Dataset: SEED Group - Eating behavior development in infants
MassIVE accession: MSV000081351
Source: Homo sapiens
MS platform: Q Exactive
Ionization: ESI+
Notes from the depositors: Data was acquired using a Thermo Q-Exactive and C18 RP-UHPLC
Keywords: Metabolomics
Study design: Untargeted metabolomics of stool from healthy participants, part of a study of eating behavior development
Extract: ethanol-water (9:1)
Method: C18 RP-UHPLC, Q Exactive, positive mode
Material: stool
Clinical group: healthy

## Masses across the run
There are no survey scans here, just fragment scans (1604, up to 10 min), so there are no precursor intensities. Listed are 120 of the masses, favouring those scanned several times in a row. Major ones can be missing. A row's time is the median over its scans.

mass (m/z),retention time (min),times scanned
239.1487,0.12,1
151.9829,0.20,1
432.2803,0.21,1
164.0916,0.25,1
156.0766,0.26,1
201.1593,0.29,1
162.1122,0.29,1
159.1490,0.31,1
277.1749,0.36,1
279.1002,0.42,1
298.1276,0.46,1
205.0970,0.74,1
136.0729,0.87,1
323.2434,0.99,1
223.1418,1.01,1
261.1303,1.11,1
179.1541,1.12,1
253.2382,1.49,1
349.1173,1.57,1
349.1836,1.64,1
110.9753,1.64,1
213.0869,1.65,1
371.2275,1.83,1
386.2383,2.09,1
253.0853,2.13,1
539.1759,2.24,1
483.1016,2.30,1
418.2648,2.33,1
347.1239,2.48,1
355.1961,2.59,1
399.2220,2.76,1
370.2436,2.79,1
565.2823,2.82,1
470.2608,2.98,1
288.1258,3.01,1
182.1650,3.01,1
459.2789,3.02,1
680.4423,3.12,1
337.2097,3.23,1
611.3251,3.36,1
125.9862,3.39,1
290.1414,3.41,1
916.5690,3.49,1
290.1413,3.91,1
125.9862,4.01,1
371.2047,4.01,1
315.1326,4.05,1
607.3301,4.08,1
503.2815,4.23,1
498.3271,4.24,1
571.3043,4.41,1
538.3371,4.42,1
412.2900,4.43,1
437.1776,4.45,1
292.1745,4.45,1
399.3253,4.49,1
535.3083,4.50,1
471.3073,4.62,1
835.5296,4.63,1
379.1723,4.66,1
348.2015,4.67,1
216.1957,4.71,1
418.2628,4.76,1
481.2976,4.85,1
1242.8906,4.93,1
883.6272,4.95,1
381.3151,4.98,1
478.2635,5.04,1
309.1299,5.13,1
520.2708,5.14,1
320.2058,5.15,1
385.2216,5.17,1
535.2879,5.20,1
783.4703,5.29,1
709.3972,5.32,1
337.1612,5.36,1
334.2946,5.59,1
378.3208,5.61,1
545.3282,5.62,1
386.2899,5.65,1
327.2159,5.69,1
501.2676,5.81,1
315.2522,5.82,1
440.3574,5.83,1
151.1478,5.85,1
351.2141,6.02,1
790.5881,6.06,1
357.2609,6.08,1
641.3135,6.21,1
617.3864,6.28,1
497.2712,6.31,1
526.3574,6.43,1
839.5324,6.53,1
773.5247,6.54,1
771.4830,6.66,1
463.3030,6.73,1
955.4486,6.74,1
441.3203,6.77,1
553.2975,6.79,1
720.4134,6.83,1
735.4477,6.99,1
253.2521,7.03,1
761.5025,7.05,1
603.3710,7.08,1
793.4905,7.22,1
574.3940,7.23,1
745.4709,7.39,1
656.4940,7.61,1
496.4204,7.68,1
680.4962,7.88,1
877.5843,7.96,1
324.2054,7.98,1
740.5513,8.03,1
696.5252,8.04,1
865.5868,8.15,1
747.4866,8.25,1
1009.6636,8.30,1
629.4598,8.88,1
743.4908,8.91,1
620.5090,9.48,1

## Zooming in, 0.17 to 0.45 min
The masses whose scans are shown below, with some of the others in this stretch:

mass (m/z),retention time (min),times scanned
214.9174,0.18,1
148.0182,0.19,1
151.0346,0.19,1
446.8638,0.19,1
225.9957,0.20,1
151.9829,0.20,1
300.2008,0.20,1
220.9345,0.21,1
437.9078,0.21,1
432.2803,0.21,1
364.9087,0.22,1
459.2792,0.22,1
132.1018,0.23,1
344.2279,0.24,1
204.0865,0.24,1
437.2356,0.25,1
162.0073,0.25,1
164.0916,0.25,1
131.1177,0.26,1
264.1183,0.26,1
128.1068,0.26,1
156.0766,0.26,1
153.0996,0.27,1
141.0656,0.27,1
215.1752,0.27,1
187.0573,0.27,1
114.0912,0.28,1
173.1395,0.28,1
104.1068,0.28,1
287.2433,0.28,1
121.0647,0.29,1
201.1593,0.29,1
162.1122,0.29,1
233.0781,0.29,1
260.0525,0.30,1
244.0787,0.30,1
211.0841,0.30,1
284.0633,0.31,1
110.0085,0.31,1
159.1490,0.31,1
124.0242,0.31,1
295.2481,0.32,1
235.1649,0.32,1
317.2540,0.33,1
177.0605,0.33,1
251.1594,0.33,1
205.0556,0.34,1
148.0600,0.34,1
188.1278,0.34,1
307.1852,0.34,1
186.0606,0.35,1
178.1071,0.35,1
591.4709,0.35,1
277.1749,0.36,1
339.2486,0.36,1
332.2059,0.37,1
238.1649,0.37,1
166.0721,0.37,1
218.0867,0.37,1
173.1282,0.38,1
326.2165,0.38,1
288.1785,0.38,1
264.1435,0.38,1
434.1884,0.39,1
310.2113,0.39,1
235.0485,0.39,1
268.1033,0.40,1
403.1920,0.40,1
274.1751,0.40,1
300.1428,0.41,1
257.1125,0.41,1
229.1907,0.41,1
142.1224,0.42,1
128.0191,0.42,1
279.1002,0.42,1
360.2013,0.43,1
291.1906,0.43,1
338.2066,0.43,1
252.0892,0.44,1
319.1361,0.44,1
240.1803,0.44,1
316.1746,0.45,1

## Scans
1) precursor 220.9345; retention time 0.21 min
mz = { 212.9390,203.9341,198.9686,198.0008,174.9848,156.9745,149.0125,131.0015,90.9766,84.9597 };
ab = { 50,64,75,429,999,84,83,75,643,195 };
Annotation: Likely inorganic or metal-containing ion.

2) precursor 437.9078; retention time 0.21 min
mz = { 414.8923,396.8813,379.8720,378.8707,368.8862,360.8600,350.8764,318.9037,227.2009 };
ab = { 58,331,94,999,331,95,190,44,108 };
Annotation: Likely inorganic or metal-containing ion.

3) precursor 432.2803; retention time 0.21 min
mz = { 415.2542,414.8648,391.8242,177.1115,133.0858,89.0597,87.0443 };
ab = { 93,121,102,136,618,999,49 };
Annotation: [M+NH4]+ of C18H38O10, probably Nonaethylene glycol, OCCOCCOCCOCCOCCOCCOCCOCCOCCO. Class: Organooxygen compounds.
Possible structures for C18H38O10 [M+NH4]+ (probability):
Nonaethylene glycol, OCCOCCOCCOCCOCCOCCOCCOCCOCCO, p=86%
not listed, p=14%
Fragment ions:
m/z 87.0443 C4H7O2+
m/z 89.0597 C4H9O2+ from *CCOCCO
m/z 177.1115 C8H17O4+ from *CCOCCOCCOCCO
m/z 415.2542 C18H39O10+ (loss of NH3)

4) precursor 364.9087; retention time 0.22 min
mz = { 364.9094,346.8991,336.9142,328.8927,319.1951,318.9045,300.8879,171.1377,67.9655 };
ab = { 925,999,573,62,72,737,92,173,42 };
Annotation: Likely inorganic or metal-containing ion.

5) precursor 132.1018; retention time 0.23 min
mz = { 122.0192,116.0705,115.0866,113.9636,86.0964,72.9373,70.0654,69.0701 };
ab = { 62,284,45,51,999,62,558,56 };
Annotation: Tentatively Leucine, CC(C)CC(N)C(=O)O or a related isomer (C6H13NO2, [M+H]+). Class: Carboxylic acids and derivatives.
Fragment ions:
m/z 69.0701 C5H9+ (loss of CH5NO2)
m/z 70.0654 C4H8N+ (loss of C2H6O2)
m/z 86.0964 C5H12N+ (loss of CH2O2)
m/z 116.0705 C5H10NO2+ (loss of CH4)

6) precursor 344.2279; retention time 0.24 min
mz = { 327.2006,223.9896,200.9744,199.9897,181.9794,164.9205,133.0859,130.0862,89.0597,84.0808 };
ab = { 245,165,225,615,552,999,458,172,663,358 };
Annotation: Ion formula probably C14H34NO8+. Much of the strong signal is not assigned to this ion.

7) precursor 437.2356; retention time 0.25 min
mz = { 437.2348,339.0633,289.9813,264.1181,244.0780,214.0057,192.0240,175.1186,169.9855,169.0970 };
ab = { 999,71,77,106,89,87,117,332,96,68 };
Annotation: Comes out with scan 3, and the two masses fit one molecule, C18H38O10, as [M+NH4]+ there and [M+Na]+ here. That would make the ion C18H38NaO10+.

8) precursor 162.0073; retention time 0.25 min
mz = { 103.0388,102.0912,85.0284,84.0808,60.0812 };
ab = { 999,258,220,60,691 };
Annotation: Likely inorganic or metal-containing ion. A better scan would help confirm this.

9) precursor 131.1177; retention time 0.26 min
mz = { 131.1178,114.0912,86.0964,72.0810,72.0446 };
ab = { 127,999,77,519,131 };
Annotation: C6H14N2O, seen as [M+H]+. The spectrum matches N-acetylputrescine, N(CCCCN)C(C)=O (MSI level 2).
Fragment ions:
m/z 72.0446 C3H6NO+ (loss of C3H9N)
m/z 72.0810 C4H10N+ from *CCCCN
m/z 86.0964 C5H12N+ (loss of CH3NO)
m/z 114.0912 C6H12NO+ (loss of NH3)
m/z 131.1178 C6H15N2O+ (precursor)

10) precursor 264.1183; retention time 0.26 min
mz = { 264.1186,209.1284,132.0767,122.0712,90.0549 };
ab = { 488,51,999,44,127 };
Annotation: Ion C9H18N3O6+, likely [M+H]+ of C9H17N3O6; structure open. Class: Carboxylic acids and derivatives.
Possible structures for C9H17N3O6 [M+H]+ (probability):
Creatine riboside, CN(CC(=O)O)C(N)=NC1OC(CO)C(O)C1O, p=50%
CN(CC(=O)OC1OCC(O)C(O)C1O)C(=N)N (in silico), p=3%
not listed, p=47%
Fragment ions:
m/z 90.0549 C3H8NO2+
m/z 122.0712 C6H8N3+
m/z 132.0767 C4H10N3O2+
m/z 264.1186 C9H18N3O6+ (precursor)

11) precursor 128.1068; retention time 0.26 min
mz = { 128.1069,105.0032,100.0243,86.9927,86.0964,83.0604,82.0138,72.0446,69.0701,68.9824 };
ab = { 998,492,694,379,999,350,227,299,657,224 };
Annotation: Ion formula C7H14NO+; adduct and structure open. A better scan would help confirm this.

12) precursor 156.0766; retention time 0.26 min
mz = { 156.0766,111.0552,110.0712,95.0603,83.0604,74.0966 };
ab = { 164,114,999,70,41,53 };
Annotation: [M+H]+, C6H9N3O2, NC(Cc1cnc[nH]1)C(=O)O, histidine [level 2].
Fragment ions:
m/z 83.0604 C4H7N2+ from *Cc1cnc[nH]1
m/z 95.0603 C5H7N2+ (loss of CH3NO2)
m/z 110.0712 C5H8N3+ histidine immonium
m/z 156.0766 C6H10N3O2+ (precursor)

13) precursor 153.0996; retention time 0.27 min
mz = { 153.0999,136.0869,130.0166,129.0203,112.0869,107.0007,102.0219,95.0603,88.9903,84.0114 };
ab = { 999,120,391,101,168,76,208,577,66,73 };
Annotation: Comes out with scan 9, and together they fit one molecule, C6H14N2O, as [M+H]+ there and [M+Na]+ here. That would make the ion C6H14N2NaO+.

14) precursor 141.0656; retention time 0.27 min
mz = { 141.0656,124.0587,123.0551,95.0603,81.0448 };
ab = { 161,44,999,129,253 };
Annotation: [M+H]+ of C6H8N2O2; best candidate, uncertain: imidazole propionate, O=C(O)CCc1c[nH]cn1.
Possible structures for C6H8N2O2 [M+H]+ (probability):
imidazole propionate, O=C(O)CCc1c[nH]cn1, p=53%
2-(1,2-dihydropyrazin-2-yl)acetic acid, O=C(O)CC1C=NC=CN1, p=5%
not listed, p=42%
Fragment ions:
m/z 81.0448 C4H5N2+ (loss of C2H4O2)
m/z 95.0603 C5H7N2+ (loss of CH2O2)
m/z 123.0551 C6H7N2O+ (loss of H2O)
m/z 141.0656 C6H9N2O2+ (precursor)

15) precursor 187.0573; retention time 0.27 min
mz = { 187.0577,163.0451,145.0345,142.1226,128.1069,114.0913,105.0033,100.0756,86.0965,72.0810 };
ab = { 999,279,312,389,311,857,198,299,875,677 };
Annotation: Formula: undetermined. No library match.

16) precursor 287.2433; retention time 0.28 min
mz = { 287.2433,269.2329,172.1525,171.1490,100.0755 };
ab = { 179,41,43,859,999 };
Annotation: [M+H]+ of C14H30N4O2, probably N1,N12-Diacetylspermine, CC(=O)NCCCNCCCCNCCCNC(C)=O.
Possible structures for C14H30N4O2 [M+H]+ (probability):
N1,N12-Diacetylspermine, CC(=O)NCCCNCCCCNCCCNC(C)=O, p=73%
not listed, p=27%
Fragment ions:
m/z 100.0755 C5H10NO+ from *CCCNC(C)=O
m/z 171.1490 C9H19N2O+ from *CCCCNCCCNC(C)=O
m/z 269.2329 C14H29N4O+ (loss of H2O)
m/z 287.2433 C14H31N4O2+ (precursor)

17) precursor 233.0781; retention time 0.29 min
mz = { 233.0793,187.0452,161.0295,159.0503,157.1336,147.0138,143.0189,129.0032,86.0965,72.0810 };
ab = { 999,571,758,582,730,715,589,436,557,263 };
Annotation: Low-mass fragments fit 86.0965 C5H12N+, 72.0810 C4H10N+. Often a marker: 86.0965 (leucine or isoleucine immonium); isomers are possible. Formula: undetermined. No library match.

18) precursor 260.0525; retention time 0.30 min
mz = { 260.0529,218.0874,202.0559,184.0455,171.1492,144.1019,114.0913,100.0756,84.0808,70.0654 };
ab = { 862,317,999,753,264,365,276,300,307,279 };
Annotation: Likely inorganic or metal-containing ion. A better scan would help confirm this.

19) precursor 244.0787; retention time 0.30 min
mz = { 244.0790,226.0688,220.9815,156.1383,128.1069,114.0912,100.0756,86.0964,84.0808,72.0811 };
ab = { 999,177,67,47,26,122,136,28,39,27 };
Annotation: Ion formula probably C8H15NNaO6+. A better scan would help confirm this.
Fragment ions:
m/z 72.0811 C4H10N+
m/z 84.0808 C5H10N+
m/z 86.0964 C5H12N+
m/z 100.0756 C5H10NO+
m/z 114.0912 C6H12NO+
m/z 226.0688 C8H13NNaO5+ (loss of H2O)
m/z 244.0790 C8H15NNaO6+ (precursor)

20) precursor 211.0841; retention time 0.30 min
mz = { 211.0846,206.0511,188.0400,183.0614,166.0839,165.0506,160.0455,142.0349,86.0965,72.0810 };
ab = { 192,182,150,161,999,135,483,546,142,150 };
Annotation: Ion formula C8H16KN2O2+; adduct and structure open. This ion alone may not settle the call. Much of the strong signal is not assigned to this ion.

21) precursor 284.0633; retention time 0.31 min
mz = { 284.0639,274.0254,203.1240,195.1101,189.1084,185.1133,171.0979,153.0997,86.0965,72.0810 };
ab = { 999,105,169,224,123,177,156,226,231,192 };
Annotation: Low-mass fragments fit 72.0810 C4H10N+. Formula: undetermined. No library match.

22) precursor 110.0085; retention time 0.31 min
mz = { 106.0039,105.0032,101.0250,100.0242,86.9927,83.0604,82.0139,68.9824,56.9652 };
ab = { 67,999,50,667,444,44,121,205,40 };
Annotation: Likely magnesium adduct ion: MgC3H4NO2+.

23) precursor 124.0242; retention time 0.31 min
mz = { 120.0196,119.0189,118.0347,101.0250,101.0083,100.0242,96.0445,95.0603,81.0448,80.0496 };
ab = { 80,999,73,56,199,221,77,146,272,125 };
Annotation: Formula: undetermined. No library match.

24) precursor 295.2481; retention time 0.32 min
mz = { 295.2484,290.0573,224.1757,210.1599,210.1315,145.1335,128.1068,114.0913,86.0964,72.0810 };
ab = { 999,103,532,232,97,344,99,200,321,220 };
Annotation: Low-mass fragments fit 145.1335 C7H17N2O+, 128.1068 C7H14NO+, 114.0913 C6H12NO+, 86.0964 C5H12N+, 72.0810 C4H10N+. Often a marker: 86.0964 (leucine or isoleucine immonium); isomers are possible. Formula: undetermined. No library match.

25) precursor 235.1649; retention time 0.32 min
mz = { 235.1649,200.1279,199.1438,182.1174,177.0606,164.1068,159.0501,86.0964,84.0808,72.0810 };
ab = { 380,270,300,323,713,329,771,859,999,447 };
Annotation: Ion C10H23N2O4+, likely [M+H]+ of C10H22N2O4; structure open.
Possible structures for C10H22N2O4 [M+H]+ (probability):
1-(5-aminopentylamino)-3,4,5-trihydroxypentan-2-one, NCCCCCNCC(=O)C(O)C(O)CO, p=39%
NCCCCCNCC1OC(O)C(O)C1O (in silico), p=3%
not listed, p=58%
Fragment ions:
m/z 72.0810 C4H10N+
m/z 84.0808 C5H10N+
m/z 86.0964 C5H12N+
m/z 164.1068 C10H14NO+
m/z 182.1174 C10H16NO2+ (loss of 2 H2O + NH3)
m/z 199.1438 C10H19N2O2+ (loss of 2 H2O)
m/z 200.1279 C10H18NO3+ (loss of H2O + NH3)
m/z 235.1649 C10H23N2O4+ (precursor)

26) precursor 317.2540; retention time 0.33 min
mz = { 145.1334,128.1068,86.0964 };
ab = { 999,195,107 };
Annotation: Ranked ion formulas (unconfirmed): C15H33N4O3+, score 0.63. The first would be C15H32N4O3 as [M+H]+. Assuming C15H33N4O3+: fragment formulas: 145.1334 C7H17N2O+, 128.1068 C7H14NO+, 86.0964 C5H12N+. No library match.

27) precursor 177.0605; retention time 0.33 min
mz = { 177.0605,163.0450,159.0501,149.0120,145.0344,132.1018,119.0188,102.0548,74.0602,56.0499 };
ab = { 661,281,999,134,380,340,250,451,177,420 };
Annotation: Neutral losses: H2O to 159.0501, CH4O to 145.0344. Formula: undetermined. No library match.

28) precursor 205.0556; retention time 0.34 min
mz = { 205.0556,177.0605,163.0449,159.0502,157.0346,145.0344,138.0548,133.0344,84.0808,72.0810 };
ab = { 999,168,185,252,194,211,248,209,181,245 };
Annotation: Neutral losses: CO to 177.0605, C2H2O to 163.0449, CH2O2 to 159.0502, C2H4O2 to 145.0344. Formula: undetermined. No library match.

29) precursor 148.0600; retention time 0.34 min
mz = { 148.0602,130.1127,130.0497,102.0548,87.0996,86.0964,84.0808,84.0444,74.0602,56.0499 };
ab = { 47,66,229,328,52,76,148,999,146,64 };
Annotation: C5H9NO4, [M+H]+: glutamic acid or an isomer (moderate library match). NC(CCC(=O)O)C(=O)O. Belongs to Carboxylic acids and derivatives.
Fragment ions:
m/z 56.0499 C3H6N+ (loss of C2H4O4)
m/z 84.0444 C4H6NO+ (loss of CH2O2 + H2O)
m/z 102.0548 C4H8NO2+ (loss of CH2O2)
m/z 130.0497 C5H8NO3+ (loss of H2O)
m/z 148.0602 C5H10NO4+ (precursor)

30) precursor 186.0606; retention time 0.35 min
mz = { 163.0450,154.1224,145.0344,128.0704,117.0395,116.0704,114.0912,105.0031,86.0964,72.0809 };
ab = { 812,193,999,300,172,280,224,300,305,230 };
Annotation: Low-mass fragments fit 116.0704 C5H10NO2+. Formula: undetermined. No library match.

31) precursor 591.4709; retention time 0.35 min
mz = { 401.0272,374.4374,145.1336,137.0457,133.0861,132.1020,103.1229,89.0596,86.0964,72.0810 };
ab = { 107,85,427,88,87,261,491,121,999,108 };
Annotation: Ion formula probably C35H63N2O5+.
Fragment ions:
m/z 72.0810 C4H10N+
m/z 86.0964 C5H12N+
m/z 103.1229 C5H15N2+
m/z 132.1020 C6H14NO2+
m/z 145.1336 C7H17N2O+

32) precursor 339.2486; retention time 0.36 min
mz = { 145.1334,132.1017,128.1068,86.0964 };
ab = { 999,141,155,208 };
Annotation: Low-mass fragments fit 145.1334 C7H17N2O+, 132.1017 C6H14NO2+, 128.1068 C7H14NO+, 86.0964 C5H12N+. Often a marker: 86.0964 (leucine or isoleucine immonium); isomers are possible. Ranked ion formulas (unconfirmed): C15H35N2O6+, score 0.37. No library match.

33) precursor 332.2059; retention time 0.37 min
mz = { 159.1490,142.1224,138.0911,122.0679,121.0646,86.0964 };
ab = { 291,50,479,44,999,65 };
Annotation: Low-mass fragments fit 159.1490 C8H19N2O+, 138.0911 C8H12NO+, 121.0646 C8H9O+, 86.0964 C5H12N+. Ranked ion formulas (unconfirmed): C16H30NO6+, score 0.49. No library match.

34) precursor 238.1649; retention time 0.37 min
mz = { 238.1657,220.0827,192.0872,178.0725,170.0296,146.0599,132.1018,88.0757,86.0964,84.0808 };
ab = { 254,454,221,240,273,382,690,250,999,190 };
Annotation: Ion formula probably C10H24NO5+. This ion alone may not settle the call.
Fragment ions:
m/z 84.0808 C5H10N+
m/z 86.0964 C5H12N+
m/z 88.0757 C4H10NO+
m/z 132.1018 C6H14NO2+
m/z 238.1657 C10H24NO5+ (precursor)

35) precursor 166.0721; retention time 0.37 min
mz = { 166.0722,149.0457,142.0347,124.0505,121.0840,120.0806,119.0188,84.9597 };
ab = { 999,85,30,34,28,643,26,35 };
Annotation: Ion formula C6H8N5O+; adduct and structure open. A better scan would help confirm this.

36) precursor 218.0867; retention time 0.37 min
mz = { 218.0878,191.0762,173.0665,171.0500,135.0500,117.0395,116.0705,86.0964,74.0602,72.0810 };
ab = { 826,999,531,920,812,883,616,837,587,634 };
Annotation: Neutral losses: HCN to 191.0762, CH3NO to 173.0665. Low-mass fragments fit 74.0602 C3H8NO+, 72.0810 C4H10N+. Formula: undetermined. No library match.

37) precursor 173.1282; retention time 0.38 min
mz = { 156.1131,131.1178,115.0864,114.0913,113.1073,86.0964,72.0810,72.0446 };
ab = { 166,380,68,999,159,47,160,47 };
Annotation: Neutral formula C8H16N2O2 ([M+H]+); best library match N-(4-acetamidobutyl)acetamide, SMILES O=C(C)NCCCCNC(C)=O. (Organic acids and derivatives > Carboxylic acids and derivatives).
Fragment ions:
m/z 72.0446 C3H6NO+
m/z 72.0810 C4H10N+
m/z 86.0964 C5H12N+ (loss of C3H5NO2)
m/z 113.1073 C6H13N2+ (loss of C2H4O2)
m/z 114.0913 C6H12NO+ from *CCCCNC(C)=O
m/z 115.0864 C5H11N2O+ (loss of C3H6O)
m/z 131.1178 C6H15N2O+ (loss of C2H2O)

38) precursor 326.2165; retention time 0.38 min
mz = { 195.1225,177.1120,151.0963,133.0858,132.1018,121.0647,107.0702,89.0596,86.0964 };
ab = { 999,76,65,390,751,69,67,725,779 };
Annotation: Ion formula probably C14H32NO7+. This ion alone may not settle the call.
Fragment ions:
m/z 86.0964 C5H12N+
m/z 89.0596 C4H9O2+
m/z 107.0702 C4H11O3+
m/z 121.0647 C8H9O+
m/z 132.1018 C6H14NO2+
m/z 151.0963 C6H15O4+
m/z 177.1120 C8H17O4+
m/z 195.1225 C8H19O5+

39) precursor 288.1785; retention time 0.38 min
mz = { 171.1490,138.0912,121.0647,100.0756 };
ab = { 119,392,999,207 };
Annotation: Low-mass fragments fit 171.1490 C9H19N2O+, 138.0912 C8H12NO+, 100.0756 C5H10NO+. Formula: undetermined. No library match.

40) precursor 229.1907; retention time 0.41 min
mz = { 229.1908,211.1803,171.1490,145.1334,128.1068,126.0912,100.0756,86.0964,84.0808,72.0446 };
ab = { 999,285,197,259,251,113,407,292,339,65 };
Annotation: Ion C12H25N2O2+, likely [M+H]+ of C12H24N2O2; structure open. Class: Carboxylic acids and derivatives.
Fragment ions:
m/z 72.0446 C3H6NO+
m/z 84.0808 C5H10N+
m/z 86.0964 C5H12N+
m/z 100.0756 C5H10NO+
m/z 126.0912 C7H12NO+
m/z 128.1068 C7H14NO+
m/z 145.1334 C7H17N2O+ (loss of C5H8O)
m/z 171.1490 C9H19N2O+ (loss of C3H6O)
m/z 211.1803 C12H23N2O+ (loss of H2O)
m/z 229.1908 C12H25N2O2+ (precursor)

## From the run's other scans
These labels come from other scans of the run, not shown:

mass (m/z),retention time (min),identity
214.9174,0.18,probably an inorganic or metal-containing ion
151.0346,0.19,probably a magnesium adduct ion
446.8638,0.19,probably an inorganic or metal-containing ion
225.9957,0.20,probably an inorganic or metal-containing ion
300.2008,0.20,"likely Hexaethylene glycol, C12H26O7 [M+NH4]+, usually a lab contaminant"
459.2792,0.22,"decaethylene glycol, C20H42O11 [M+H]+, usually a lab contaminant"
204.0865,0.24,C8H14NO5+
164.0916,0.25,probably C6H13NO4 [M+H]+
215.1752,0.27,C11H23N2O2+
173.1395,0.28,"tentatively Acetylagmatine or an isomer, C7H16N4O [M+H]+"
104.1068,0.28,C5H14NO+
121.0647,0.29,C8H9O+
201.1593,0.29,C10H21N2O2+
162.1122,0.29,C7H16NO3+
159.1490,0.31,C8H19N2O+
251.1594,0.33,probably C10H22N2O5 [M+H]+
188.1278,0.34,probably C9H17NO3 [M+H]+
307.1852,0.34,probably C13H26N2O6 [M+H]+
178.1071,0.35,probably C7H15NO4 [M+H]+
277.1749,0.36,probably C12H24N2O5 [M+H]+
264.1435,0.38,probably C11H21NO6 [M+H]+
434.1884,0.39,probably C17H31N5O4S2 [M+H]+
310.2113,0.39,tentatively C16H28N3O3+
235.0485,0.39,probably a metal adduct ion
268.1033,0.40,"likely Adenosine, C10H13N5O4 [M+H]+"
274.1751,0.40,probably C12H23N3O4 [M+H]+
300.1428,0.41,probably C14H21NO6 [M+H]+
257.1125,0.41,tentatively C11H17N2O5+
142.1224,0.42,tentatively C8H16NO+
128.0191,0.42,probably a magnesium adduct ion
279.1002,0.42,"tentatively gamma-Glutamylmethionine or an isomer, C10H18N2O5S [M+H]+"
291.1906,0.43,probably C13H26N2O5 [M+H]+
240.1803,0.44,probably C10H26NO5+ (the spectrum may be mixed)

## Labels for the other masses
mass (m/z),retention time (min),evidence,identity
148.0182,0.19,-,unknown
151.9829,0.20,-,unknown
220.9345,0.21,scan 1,probably an inorganic or metal-containing ion
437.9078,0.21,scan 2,probably an inorganic or metal-containing ion
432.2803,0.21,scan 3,"likely Nonaethylene glycol, C18H38O10 [M+NH4]+, usually a lab contaminant"
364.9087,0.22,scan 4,probably an inorganic or metal-containing ion
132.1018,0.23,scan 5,"tentatively Leucine or an isomer, C6H13NO2 [M+H]+"
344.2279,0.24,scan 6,tentatively C14H34NO8+ (the spectrum may be mixed)
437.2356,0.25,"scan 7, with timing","probably [M+Na]+ of the molecule that gives 432.2803 (likely Nonaethylene glycol), usually a lab contaminant"
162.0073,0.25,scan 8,probably an inorganic or metal-containing ion
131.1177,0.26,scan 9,"putatively N-acetylputrescine, C6H14N2O [M+H]+"
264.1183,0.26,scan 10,probably C9H17N3O6 [M+H]+
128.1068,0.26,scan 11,probably C7H14NO+
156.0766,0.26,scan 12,"putatively histidine, C6H9N3O2 [M+H]+"
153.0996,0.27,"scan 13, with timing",probably [M+Na]+ of the molecule that gives 131.1177 (putatively N-acetylputrescine)
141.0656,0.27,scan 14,"tentatively imidazole propionate, C6H8N2O2 [M+H]+"
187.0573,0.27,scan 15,unknown
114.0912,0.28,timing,probably [M+H-NH3]+ of the molecule that gives 131.1177 (putatively N-acetylputrescine)
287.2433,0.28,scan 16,"likely N1,N12-Diacetylspermine, C14H30N4O2 [M+H]+"
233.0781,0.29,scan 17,unknown
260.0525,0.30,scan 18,probably an inorganic or metal-containing ion
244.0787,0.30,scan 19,tentatively C8H15NNaO6+
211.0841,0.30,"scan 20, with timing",probably [M+K]+ of the molecule that gives 173.1282 (putatively N-(4-acetamidobutyl)acetamide)
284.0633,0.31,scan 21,unknown
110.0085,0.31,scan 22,probably a magnesium adduct ion
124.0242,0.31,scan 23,unknown
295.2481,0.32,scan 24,unknown
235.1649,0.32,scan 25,probably C10H22N2O4 [M+H]+
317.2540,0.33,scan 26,unknown
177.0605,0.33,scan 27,unknown
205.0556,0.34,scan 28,unknown
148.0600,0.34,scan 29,"tentatively glutamic acid or an isomer, C5H9NO4 [M+H]+"
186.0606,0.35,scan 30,unknown
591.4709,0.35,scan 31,tentatively C35H63N2O5+
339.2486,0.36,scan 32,unknown
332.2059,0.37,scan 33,unknown
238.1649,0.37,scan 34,tentatively C10H24NO5+
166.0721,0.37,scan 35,probably C6H8N5O+
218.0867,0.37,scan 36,unknown
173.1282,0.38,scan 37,"putatively N-(4-acetamidobutyl)acetamide, C8H16N2O2 [M+H]+"
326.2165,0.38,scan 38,tentatively C14H32NO7+
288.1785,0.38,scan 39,unknown
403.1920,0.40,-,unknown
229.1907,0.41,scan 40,probably C12H24N2O2 [M+H]+
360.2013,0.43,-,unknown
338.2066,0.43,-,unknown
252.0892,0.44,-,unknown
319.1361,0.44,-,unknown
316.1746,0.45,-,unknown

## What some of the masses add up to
- At 0.21 min, 2 masses probably come from one molecule, likely Nonaethylene glycol (C18H38O10), usually a lab contaminant: 432.2803 [M+NH4]+ and 437.2356 [M+Na]+.
- At 0.26 min, 3 masses probably come from one molecule, putatively N-acetylputrescine (C6H14N2O): 131.1177 [M+H]+, 153.0996 [M+Na]+ and 114.0912 [M+H-NH3]+.
- At 0.38 min, 2 masses probably come from one molecule, putatively N-(4-acetamidobutyl)acetamide (C8H16N2O2): 173.1282 [M+H]+ and 211.0841 [M+K]+.